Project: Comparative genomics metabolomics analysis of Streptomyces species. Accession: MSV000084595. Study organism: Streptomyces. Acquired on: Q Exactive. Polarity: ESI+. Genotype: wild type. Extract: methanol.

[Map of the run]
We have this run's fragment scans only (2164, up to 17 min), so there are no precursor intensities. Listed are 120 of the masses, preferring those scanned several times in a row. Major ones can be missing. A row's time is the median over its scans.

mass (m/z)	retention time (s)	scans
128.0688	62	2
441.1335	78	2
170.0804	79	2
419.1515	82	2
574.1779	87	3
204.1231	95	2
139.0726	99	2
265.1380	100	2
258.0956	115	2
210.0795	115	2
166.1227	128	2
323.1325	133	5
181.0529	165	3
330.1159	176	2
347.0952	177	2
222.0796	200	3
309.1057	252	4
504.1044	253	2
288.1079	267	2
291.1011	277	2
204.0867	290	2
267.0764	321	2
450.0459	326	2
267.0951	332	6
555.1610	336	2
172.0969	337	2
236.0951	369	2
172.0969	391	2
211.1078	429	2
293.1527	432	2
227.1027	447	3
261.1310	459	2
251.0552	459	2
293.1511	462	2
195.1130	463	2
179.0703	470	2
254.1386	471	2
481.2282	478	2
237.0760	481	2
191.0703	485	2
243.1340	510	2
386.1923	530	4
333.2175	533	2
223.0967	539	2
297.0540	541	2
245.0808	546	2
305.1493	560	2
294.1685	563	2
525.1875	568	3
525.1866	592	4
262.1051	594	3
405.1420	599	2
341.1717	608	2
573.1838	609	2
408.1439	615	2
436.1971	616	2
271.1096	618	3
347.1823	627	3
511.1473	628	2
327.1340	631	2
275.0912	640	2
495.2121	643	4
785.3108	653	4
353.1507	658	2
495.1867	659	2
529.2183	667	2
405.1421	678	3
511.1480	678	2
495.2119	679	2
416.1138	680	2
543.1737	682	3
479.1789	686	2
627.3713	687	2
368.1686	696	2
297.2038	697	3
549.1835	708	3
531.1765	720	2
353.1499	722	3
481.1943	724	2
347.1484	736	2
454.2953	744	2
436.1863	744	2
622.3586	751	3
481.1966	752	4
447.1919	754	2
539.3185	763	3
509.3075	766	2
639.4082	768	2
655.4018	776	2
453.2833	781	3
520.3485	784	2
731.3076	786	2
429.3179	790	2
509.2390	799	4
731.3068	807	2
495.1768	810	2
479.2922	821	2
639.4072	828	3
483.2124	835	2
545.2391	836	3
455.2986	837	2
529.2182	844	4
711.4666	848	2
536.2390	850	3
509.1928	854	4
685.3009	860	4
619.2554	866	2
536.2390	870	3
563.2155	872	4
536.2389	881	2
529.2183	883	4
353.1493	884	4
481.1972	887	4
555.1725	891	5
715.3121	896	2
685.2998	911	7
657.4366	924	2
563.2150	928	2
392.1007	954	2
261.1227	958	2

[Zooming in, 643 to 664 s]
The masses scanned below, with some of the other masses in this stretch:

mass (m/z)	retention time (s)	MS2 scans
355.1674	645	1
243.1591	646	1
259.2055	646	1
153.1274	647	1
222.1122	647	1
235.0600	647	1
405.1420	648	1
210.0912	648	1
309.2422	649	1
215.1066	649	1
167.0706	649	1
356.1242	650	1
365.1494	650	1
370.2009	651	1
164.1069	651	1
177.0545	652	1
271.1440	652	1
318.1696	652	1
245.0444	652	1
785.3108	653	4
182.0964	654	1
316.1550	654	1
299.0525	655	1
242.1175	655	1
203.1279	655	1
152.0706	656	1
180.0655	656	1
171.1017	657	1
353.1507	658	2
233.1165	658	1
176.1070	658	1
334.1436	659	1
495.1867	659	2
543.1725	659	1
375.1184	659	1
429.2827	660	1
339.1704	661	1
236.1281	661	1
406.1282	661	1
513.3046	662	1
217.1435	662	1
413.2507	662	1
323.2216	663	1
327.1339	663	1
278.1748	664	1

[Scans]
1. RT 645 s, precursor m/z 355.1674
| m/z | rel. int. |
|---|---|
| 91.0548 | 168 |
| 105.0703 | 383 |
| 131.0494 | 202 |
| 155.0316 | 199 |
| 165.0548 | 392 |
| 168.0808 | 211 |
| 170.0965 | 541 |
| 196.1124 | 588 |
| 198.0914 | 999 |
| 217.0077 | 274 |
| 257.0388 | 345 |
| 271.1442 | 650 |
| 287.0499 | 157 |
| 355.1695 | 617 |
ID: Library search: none. No formula scored well. Small ions: 170.0965 C12H12N+, 105.0703 C8H9+, 91.0548 C7H7+. Often a marker: 91.0548 (benzyl or tropylium); isomers are possible.

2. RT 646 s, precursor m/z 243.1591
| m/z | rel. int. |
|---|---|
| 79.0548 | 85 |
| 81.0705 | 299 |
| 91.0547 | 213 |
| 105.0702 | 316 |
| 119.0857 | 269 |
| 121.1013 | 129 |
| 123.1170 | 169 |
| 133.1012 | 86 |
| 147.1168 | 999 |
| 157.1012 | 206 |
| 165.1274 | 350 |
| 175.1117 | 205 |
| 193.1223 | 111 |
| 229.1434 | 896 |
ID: A weak lead: FA 12:2;O2 methyl ester, C13H22O4, [M+H]+. Estimated probability 0.55.
Peak assignments:
- 79.0548 C6H7+
- 81.0705 C6H9+
- 91.0547 C7H7+
- 105.0702 C8H9+
- 119.0857 C9H11+
- 121.1013 C9H13+
- 123.1170 C9H15+
- 133.1012 C10H13+
- 147.1168 C11H15+
- 157.1012 C12H13+
- 165.1274 C11H17O+
- 175.1117 C12H15O+
- 193.1223 C12H17O2+
- 229.1434 C12H21O4+

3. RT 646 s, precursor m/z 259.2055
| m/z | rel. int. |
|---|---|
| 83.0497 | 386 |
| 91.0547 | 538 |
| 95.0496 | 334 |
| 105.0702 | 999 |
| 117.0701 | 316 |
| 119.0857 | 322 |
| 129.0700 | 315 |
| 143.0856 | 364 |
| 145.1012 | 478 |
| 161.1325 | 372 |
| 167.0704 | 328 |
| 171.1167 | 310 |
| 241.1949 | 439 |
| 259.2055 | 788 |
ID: Ion formula C18H27O+; adduct and structure open. Estimated probability 1.00. Class: Fatty Acyls.
Peak assignments:
- 83.0497 C5H7O+
- 91.0547 C7H7+
- 95.0496 C6H7O+
- 105.0702 C8H9+
- 117.0701 C9H9+
- 119.0857 C9H11+
- 129.0700 C10H9+
- 143.0856 C11H11+
- 145.1012 C11H13+
- 161.1325 C12H17+
- 171.1167 C13H15+
- 241.1949 C18H25+
- 259.2055 precursor

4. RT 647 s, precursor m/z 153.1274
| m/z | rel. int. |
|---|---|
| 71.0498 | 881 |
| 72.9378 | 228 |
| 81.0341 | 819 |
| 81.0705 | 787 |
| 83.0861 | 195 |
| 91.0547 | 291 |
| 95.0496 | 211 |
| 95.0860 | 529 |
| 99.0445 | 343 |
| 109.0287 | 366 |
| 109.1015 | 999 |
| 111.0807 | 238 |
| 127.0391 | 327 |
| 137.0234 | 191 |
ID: Ion formula C10H17O+; adduct and structure open. Estimated probability 1.00.
Possible structures (probability):
- Perillyl alcohol, C=C(C)C1CC=C(CO)CC1 as [M+H]+ (5%)
- 1,5-dimethyl-4-hexenyl acetate, CC(=O)OC(C)CCC=C(C)C as [M+H-H2O]+ (4%)
- Fenchone, CC12CCC(C1)C(C)(C)C2=O as [M+H]+ (4%)
- 2-Octenyl acetate, CCCCCC=CCOC(C)=O as [M+H-H2O]+ (3%)
- none of these (84%)
Peak assignments:
- 71.0498 C4H7O+
- 81.0341 C5H5O+
- 81.0705 C6H9+
- 83.0861 C6H11+
- 91.0547 C7H7+
- 95.0496 C6H7O+
- 95.0860 C7H11+
- 109.1015 C8H13+
- 111.0807 C7H11O+

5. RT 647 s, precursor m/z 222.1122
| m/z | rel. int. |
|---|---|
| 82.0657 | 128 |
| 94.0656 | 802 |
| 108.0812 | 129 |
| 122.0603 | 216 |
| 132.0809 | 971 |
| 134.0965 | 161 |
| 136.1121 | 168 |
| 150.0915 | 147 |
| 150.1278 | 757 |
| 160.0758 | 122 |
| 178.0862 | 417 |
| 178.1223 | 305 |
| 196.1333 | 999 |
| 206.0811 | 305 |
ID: Ion formula probably C12H16NO3+. Estimated probability 0.65.
Peak assignments:
- 82.0657 C5H8N+
- 94.0656 C6H8N+
- 108.0812 C7H10N+
- 122.0603 C7H8NO+
- 132.0809 C9H10N+
- 134.0965 C9H12N+
- 136.1121 C9H14N+
- 150.0915 C9H12NO+
- 150.1278 C10H16N+
- 160.0758 C10H10NO+
- 178.0862 C10H12NO2+
- 178.1223 C11H16NO+
- 206.0811 C11H12NO3+

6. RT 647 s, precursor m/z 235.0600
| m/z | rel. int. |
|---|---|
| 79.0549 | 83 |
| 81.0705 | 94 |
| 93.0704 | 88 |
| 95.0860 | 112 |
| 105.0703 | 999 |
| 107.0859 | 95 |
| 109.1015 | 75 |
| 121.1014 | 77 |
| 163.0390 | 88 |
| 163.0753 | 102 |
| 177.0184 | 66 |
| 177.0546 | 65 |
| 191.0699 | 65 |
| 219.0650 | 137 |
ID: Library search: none. Formula candidates: C12H11O5+ 0.69; C10H13F2O2S+ 0.31. If right, neutral C12H10O5, [M+H]+. Assuming C12H11O5+: fragments: 191.0699 C11H11O3+, 177.0546 C10H9O3+, 177.0184 C9H5O4+, 163.0753 C10H11O2+, 163.0390 C9H7O3+, 105.0703 C8H9+, 79.0549 C6H7+.

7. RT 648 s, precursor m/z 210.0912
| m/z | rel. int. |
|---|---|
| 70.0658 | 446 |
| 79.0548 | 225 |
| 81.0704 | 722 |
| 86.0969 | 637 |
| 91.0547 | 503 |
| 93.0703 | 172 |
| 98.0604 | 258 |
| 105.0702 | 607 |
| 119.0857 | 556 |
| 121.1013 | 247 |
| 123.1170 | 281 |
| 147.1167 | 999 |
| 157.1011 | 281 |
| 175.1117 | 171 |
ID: Ion formula probably C14H12NO+. Another ion of the same compound would help confirm this.

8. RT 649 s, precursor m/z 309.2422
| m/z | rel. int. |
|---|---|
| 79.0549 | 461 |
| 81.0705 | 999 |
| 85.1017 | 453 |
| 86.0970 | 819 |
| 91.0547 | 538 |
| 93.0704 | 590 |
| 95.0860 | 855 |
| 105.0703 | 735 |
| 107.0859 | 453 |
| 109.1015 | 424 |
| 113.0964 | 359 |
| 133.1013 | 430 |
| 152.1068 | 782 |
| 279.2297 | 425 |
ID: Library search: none. No formula scored well. Small ions: 133.1013 C10H13+, 113.0964 C7H13O+, 109.1015 C8H13+, 107.0859 C8H11+, 105.0703 C8H9+, 95.0860 C7H11+, 93.0704 C7H9+, 91.0547 C7H7+, 86.0970 C5H12N+, 85.1017 C6H13+, 81.0705 C6H9+, 79.0549 C6H7+. Often a marker: 91.0547 (benzyl or tropylium), 86.0970 (leucine or isoleucine immonium); isomers are possible.

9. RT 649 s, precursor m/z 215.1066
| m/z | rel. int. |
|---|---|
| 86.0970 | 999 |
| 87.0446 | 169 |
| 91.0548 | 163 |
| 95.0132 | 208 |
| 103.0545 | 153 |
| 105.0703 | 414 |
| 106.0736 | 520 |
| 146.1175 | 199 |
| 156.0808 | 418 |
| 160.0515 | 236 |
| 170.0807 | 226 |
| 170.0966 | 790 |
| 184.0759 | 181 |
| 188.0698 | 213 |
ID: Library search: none. No formula scored well. Small ions: 170.0966 C12H12N+, 156.0808 C11H10N+, 105.0703 C8H9+, 103.0545 C8H7+, 95.0132 C5H3O2+, 91.0548 C7H7+, 87.0446 C4H7O2+, 86.0970 C5H12N+. Often a marker: 91.0548 (benzyl or tropylium); isomers are possible.

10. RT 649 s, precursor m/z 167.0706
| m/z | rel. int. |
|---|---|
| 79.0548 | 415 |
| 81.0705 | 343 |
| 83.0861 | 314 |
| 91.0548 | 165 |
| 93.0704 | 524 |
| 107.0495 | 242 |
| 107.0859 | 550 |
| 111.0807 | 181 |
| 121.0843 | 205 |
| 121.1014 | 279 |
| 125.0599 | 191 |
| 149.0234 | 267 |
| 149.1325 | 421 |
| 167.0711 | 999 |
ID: Ion formula C9H11O3+; adduct and structure open. Estimated probability 1.00.
Peak assignments:
- 79.0548 C6H7+
- 81.0705 C6H9+
- 83.0861 C6H11+
- 91.0548 C7H7+
- 93.0704 C7H9+
- 107.0495 C7H7O+
- 111.0807 C7H11O+
- 125.0599 C7H9O2+
- 167.0711 precursor

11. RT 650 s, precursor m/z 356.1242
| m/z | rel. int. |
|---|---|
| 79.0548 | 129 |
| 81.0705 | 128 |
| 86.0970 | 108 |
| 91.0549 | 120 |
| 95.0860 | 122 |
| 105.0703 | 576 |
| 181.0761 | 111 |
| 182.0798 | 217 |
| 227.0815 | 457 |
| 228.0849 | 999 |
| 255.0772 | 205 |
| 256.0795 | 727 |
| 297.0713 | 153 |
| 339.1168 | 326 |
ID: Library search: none. Formula candidates: C16H20F2N3O2S+ 0.27. Losses from the precursor: C5H7NO3 to 227.0815. Small ions: 105.0703 C8H9+, 95.0860 C7H11+, 91.0549 C7H7+, 86.0970 C5H12N+, 81.0705 C6H9+, 79.0548 C6H7+.

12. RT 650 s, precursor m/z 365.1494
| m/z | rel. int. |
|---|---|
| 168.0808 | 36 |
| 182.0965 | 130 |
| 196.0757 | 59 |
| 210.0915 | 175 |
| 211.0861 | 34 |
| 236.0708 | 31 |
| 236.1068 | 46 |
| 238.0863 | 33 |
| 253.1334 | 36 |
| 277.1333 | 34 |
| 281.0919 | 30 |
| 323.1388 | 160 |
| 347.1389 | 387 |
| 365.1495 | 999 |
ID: Likely formula C21H20N2O4 ([M+H]+, ion C21H21N2O4+). Estimated probability 0.88.
Peak assignments:
- 168.0808 C12H10N+
- 182.0965 C13H12N+
- 196.0757 C13H10NO+
- 210.0915 C14H12NO+
- 236.0708 C15H10NO2+
- 236.1068 C16H14NO+
- 238.0863 C15H12NO2+
- 253.1334 C16H17N2O+
- 277.1333 C18H17N2O+
- 281.0919 C16H13N2O3+
- 347.1389 C21H19N2O3+
- 365.1495 precursor

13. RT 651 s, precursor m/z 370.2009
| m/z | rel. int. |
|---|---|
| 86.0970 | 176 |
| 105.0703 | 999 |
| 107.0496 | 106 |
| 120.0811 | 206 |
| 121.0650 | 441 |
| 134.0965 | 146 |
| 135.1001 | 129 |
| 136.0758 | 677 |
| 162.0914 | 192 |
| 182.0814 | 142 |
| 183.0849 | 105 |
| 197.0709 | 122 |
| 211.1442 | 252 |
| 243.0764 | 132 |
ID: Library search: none. Formula candidates: C22H28NO4+ 0.67. Assuming C22H28NO4+: fragment formulas: 182.0814 C9H12NO3+, 162.0914 C10H12NO+, 136.0758 C8H10NO+, 134.0965 C9H12N+, 121.0650 C8H9O+, 120.0811 C8H10N+, 107.0496 C7H7O+, 105.0703 C8H9+, 86.0970 C5H12N+.

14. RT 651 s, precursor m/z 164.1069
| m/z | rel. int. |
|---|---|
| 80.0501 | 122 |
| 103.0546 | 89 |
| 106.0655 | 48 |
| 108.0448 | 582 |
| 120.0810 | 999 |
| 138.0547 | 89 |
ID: Ion formula C10H14NO+; adduct and structure open. Estimated probability 1.00.
Peak assignments:
- 80.0501 C5H6N+
- 103.0546 C8H7+
- 106.0655 C7H8N+
- 108.0448 C6H6NO+
- 120.0810 C8H10N+

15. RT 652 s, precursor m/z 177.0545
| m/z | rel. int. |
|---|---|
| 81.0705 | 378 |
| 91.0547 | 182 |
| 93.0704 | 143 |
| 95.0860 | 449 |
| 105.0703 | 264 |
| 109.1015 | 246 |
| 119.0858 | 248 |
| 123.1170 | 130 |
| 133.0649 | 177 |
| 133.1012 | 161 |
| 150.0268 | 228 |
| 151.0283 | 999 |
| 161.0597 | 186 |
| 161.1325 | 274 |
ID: Ion formula probably C10H9O3+. Much of the strong signal is not assigned to this ion.

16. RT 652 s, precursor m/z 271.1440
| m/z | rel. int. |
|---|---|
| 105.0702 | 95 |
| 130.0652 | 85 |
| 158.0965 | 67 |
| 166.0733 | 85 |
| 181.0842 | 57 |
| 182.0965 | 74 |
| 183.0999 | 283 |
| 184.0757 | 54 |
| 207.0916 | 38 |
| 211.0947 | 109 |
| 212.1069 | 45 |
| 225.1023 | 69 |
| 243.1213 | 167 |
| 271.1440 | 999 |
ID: Likely formula C16H18N2O2 ([M+H]+, ion C16H19N2O2+). This scan alone may not settle the call. Estimated probability 0.84.
Peak assignments:
- 105.0702 C8H9+
- 130.0652 C9H8N+
- 158.0965 C11H12N+
- 166.0733 C8H10N2O2+•
- 182.0965 C13H12N+
- 184.0757 C12H10NO+
- 207.0916 C14H11N2+
- 212.1069 C14H14NO+
- 225.1023 C14H13N2O+
- 271.1440 precursor

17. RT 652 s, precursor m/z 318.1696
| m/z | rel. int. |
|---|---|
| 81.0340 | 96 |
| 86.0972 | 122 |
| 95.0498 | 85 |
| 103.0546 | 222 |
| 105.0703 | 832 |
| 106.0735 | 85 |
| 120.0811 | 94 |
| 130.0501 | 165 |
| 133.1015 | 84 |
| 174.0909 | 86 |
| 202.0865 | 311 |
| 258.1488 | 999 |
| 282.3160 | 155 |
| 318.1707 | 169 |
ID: Ion formula probably C18H24NO4+. Estimated probability 0.84.
Peak assignments:
- 81.0340 C5H5O+
- 86.0972 C5H12N+
- 95.0498 C6H7O+
- 103.0546 C8H7+
- 105.0703 C8H9+
- 120.0811 C8H10N+
- 130.0501 C5H8NO3+
- 133.1015 C10H13+
- 174.0909 C11H12NO+
- 202.0865 C12H12NO2+
- 258.1488 C16H20NO2+
- 318.1707 precursor

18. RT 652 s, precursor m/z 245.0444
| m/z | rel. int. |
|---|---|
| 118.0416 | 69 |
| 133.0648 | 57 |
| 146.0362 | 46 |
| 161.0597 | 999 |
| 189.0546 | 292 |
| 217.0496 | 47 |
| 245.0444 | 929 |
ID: Ion formula C13H9O5+; adduct and structure open. Estimated probability 1.00.
Peak assignments:
- 161.0597 C10H9O2+
- 189.0546 C11H9O3+
- 217.0496 C12H9O4+
- 245.0444 precursor

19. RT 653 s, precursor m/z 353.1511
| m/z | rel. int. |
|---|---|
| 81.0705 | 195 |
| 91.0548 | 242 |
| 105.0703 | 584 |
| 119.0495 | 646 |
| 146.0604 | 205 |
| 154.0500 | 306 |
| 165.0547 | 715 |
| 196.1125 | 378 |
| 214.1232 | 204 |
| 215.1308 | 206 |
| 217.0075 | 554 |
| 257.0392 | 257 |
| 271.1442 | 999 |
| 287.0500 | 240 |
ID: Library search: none. No formula scored well. Small ions: 154.0500 C7H8NO3+, 105.0703 C8H9+, 91.0548 C7H7+, 81.0705 C6H9+. Often a marker: 91.0548 (benzyl or tropylium); isomers are possible.

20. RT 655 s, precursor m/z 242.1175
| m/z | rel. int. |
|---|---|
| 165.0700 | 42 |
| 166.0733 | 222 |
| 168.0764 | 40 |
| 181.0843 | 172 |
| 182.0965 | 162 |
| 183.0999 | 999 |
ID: Ion formula C15H16NO2+; adduct and structure open. This scan alone may not settle the call. Much of the strong signal is not assigned to this ion.

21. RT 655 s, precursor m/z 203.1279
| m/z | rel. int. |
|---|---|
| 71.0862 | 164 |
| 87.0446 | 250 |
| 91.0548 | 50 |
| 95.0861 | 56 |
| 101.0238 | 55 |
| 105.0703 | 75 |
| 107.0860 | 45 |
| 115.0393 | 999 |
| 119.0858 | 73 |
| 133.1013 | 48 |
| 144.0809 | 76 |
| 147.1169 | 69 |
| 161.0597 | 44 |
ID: Likely formula C10H18O4 ([M+H]+, ion C10H19O4+). Estimated probability 0.99.
Possible structures for C10H18O4 [M+H]+ (probability):
- COC(=O)CCC(=O)OCCC(C)C (in silico) (13%)
- 5-(3-methylbutoxy)-5-oxopentanoic acid, CC(C)CCOC(=O)CCCC(=O)O (8%)
- none of these (79%)
Peak assignments:
- 71.0862 C5H11+
- 87.0446 C4H7O2+
- 91.0548 C7H7+
- 95.0861 C7H11+
- 101.0238 C4H5O3+
- 105.0703 C8H9+
- 107.0860 C8H11+
- 115.0393 C5H7O3+
- 119.0858 C9H11+

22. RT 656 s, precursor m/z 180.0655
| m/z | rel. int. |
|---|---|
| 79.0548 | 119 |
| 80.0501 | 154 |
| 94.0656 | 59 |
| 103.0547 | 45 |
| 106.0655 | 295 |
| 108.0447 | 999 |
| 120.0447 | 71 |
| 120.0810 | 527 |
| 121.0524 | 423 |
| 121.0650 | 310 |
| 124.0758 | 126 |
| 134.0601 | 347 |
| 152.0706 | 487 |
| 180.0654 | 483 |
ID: Ion formula C9H10NO3+; adduct and structure open. Estimated probability 1.00.
Possible structures (probability):
- alapyridaine, CC(C(=O)[O-])[n+]1cc(O)ccc1CO as [M+H-H2O]+ (4%)
- 2-[2-formyl-5-(hydroxymethyl)pyrrol-1-yl]propanoic acid, CC(C(=O)O)n1c(C=O)ccc1CO as [M+H-H2O]+ (in silico) (4%)
- CC1C(=O)OCc2ccc(C=O)n21 as [M+H]+ (3%)
- none of these (89%)
Peak assignments:
- 79.0548 C6H7+
- 80.0501 C5H6N+
- 94.0656 C6H8N+
- 103.0547 C8H7+
- 106.0655 C7H8N+
- 108.0447 C6H6NO+
- 120.0447 C7H6NO+
- 121.0524 C7H7NO+•
- 121.0650 C8H9O+
- 124.0758 C7H10NO+
- 134.0601 C8H8NO+
- 152.0706 C8H10NO2+
- 180.0654 precursor

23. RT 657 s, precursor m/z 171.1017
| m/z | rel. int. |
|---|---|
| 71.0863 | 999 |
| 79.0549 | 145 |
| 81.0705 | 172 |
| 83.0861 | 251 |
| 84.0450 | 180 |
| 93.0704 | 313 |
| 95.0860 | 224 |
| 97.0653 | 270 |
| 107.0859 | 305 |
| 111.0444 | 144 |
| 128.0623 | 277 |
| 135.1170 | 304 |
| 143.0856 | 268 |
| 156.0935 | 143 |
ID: Likely formula C9H14O3 ([M+H]+, ion C9H15O3+). Estimated probability 0.75.
Peak assignments:
- 71.0863 C5H11+
- 79.0549 C6H7+
- 81.0705 C6H9+
- 83.0861 C6H11+
- 93.0704 C7H9+
- 95.0860 C7H11+
- 97.0653 C6H9O+
- 107.0859 C8H11+
- 111.0444 C6H7O2+

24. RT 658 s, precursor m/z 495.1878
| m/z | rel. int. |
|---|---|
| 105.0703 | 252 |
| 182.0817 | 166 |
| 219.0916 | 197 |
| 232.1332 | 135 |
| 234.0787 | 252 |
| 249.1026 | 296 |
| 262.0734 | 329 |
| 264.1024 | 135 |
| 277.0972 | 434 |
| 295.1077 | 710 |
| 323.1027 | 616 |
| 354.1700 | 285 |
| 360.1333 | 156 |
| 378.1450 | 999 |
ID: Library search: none. No formula scored well. Losses from the precursor: C2H8NO4P to 354.1700. Small ions: 105.0703 C8H9+.

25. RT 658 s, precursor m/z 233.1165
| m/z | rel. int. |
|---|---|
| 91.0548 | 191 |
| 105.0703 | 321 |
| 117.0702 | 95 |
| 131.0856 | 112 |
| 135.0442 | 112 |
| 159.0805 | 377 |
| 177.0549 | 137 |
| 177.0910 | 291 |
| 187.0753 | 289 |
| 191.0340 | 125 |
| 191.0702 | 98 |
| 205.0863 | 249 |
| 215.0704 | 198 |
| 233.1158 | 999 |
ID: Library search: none. No formula scored well. Losses from the precursor: C2H4 to 205.0863, C3H6 to 191.0702, C2H6O to 187.0753, C4H8 to 177.0549. Small ions: 159.0805 C11H11O+, 131.0856 C10H11+, 117.0702 C9H9+, 105.0703 C8H9+, 91.0548 C7H7+. Often a marker: 91.0548 (benzyl or tropylium); isomers are possible.

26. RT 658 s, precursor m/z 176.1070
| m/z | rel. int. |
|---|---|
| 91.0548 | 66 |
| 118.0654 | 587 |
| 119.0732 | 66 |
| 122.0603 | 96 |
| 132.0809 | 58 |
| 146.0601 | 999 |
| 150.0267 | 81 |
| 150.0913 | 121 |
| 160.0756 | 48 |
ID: Ion formula C11H14NO+; adduct and structure open. Estimated probability 0.99.
Peak assignments:
- 91.0548 C7H7+
- 118.0654 C8H8N+
- 122.0603 C7H8NO+
- 132.0809 C9H10N+
- 146.0601 C9H8NO+
- 150.0913 C9H12NO+
- 160.0756 C10H10NO+

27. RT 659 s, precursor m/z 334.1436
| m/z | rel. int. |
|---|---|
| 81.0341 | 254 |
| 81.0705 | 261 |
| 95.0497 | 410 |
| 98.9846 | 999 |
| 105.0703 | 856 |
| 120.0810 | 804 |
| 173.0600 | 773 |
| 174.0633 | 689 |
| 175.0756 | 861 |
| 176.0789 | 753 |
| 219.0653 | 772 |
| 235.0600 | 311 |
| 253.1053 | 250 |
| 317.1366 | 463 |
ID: Ion formula probably C21H20NO3+. Another ion of the same compound would help confirm this. Estimated probability 0.60.
Peak assignments:
- 81.0341 C5H5O+
- 81.0705 C6H9+
- 95.0497 C6H7O+
- 105.0703 C8H9+
- 120.0810 C8H10N+
- 173.0600 C11H9O2+
- 175.0756 C11H11O2+

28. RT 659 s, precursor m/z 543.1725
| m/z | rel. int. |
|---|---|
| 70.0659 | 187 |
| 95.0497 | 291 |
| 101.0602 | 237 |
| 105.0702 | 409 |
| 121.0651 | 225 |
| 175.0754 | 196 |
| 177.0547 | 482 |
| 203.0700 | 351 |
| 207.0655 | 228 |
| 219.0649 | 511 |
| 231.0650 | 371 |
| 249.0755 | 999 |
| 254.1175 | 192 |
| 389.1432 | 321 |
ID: Level 4: C23H28F2N4O7S | [M+H]+.
Peak assignments:
- 70.0659 C4H8N+
- 101.0602 C5H9O2+
- 105.0702 C8H9+
- 121.0651 C8H9O+
- 175.0754 C11H11O2+

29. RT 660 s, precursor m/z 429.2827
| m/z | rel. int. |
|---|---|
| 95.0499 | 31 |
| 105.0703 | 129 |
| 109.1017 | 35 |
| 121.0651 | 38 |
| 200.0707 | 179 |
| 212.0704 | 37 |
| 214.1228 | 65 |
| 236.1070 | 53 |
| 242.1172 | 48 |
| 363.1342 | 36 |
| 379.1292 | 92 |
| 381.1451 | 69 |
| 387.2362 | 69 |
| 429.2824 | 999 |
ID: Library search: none. No formula scored well. Losses from the precursor: C3H6 to 387.2362. Small ions: 121.0651 C8H9O+, 109.1017 C8H13+, 105.0703 C8H9+, 95.0499 C6H7O+.

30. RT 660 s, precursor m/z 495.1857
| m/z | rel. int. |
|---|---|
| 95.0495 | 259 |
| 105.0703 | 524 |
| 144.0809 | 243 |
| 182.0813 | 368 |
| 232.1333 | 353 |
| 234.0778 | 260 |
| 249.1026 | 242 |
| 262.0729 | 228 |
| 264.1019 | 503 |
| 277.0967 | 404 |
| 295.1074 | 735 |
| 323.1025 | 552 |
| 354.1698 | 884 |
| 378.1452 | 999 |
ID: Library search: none. No formula scored well. Small ions: 144.0809 C10H10N+, 105.0703 C8H9+, 95.0495 C6H7O+.

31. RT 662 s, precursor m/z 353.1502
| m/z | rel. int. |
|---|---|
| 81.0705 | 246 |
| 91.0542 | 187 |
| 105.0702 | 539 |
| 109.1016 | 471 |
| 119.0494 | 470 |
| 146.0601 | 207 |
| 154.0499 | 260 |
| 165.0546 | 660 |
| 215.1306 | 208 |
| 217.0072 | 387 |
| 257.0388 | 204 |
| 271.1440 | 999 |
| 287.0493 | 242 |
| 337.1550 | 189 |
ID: Ion formula probably C20H21N2O4+. This scan alone may not settle the call. Estimated probability 0.70.
Peak assignments:
- 81.0705 C6H9+
- 91.0542 C7H7+
- 105.0702 C8H9+
- 109.1016 C8H13+
- 119.0494 C8H7O+
- 146.0601 C9H8NO+
- 154.0499 C7H8NO3+
- 165.0546 C9H9O3+
- 215.1306 C14H17NO+•
- 271.1440 C16H19N2O2+

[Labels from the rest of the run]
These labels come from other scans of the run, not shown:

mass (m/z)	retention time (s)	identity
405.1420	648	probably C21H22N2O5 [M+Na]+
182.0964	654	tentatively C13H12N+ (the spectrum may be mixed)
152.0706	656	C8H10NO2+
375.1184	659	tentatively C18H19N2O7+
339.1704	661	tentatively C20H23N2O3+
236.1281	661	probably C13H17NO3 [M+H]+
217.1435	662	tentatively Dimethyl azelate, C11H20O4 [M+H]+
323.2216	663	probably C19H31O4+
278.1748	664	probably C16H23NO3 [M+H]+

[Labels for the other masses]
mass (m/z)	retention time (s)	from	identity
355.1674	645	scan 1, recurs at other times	unassigned (perhaps background, or a peak's tail)
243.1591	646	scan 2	tentatively FA 12:2;O2 methyl ester, C13H22O4 [M+H]+
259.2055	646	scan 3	C18H27O+
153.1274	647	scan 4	C10H17O+
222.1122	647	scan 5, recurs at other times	tentatively C12H16NO3+ (perhaps background, or a peak's tail)
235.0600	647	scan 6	unassigned
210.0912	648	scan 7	tentatively C14H12NO+
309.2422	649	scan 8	unassigned
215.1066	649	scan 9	unassigned
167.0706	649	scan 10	C9H11O3+
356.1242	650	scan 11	unassigned
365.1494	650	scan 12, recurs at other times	probably C21H20N2O4 [M+H]+ (perhaps background, or a peak's tail)
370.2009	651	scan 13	unassigned
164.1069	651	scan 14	C10H14NO+
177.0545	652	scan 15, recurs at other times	tentatively C10H9O3+ (the spectrum may be mixed) (perhaps background, or a peak's tail)
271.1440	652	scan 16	probably C16H18N2O2 [M+H]+
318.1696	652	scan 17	tentatively C18H24NO4+
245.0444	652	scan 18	C13H9O5+
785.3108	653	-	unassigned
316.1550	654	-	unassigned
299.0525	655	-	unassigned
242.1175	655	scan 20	probably C15H16NO2+ (the spectrum may be mixed)
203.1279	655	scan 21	probably C10H18O4 [M+H]+
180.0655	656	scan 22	C9H10NO3+
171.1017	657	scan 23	probably C9H14O3 [M+H]+
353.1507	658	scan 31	tentatively C20H21N2O4+
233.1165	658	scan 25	unassigned
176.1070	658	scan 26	C11H14NO+
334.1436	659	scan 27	tentatively C21H20NO3+
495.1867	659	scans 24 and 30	unassigned
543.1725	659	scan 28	probably C23H28F2N4O7S [M+H]+
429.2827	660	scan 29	unassigned
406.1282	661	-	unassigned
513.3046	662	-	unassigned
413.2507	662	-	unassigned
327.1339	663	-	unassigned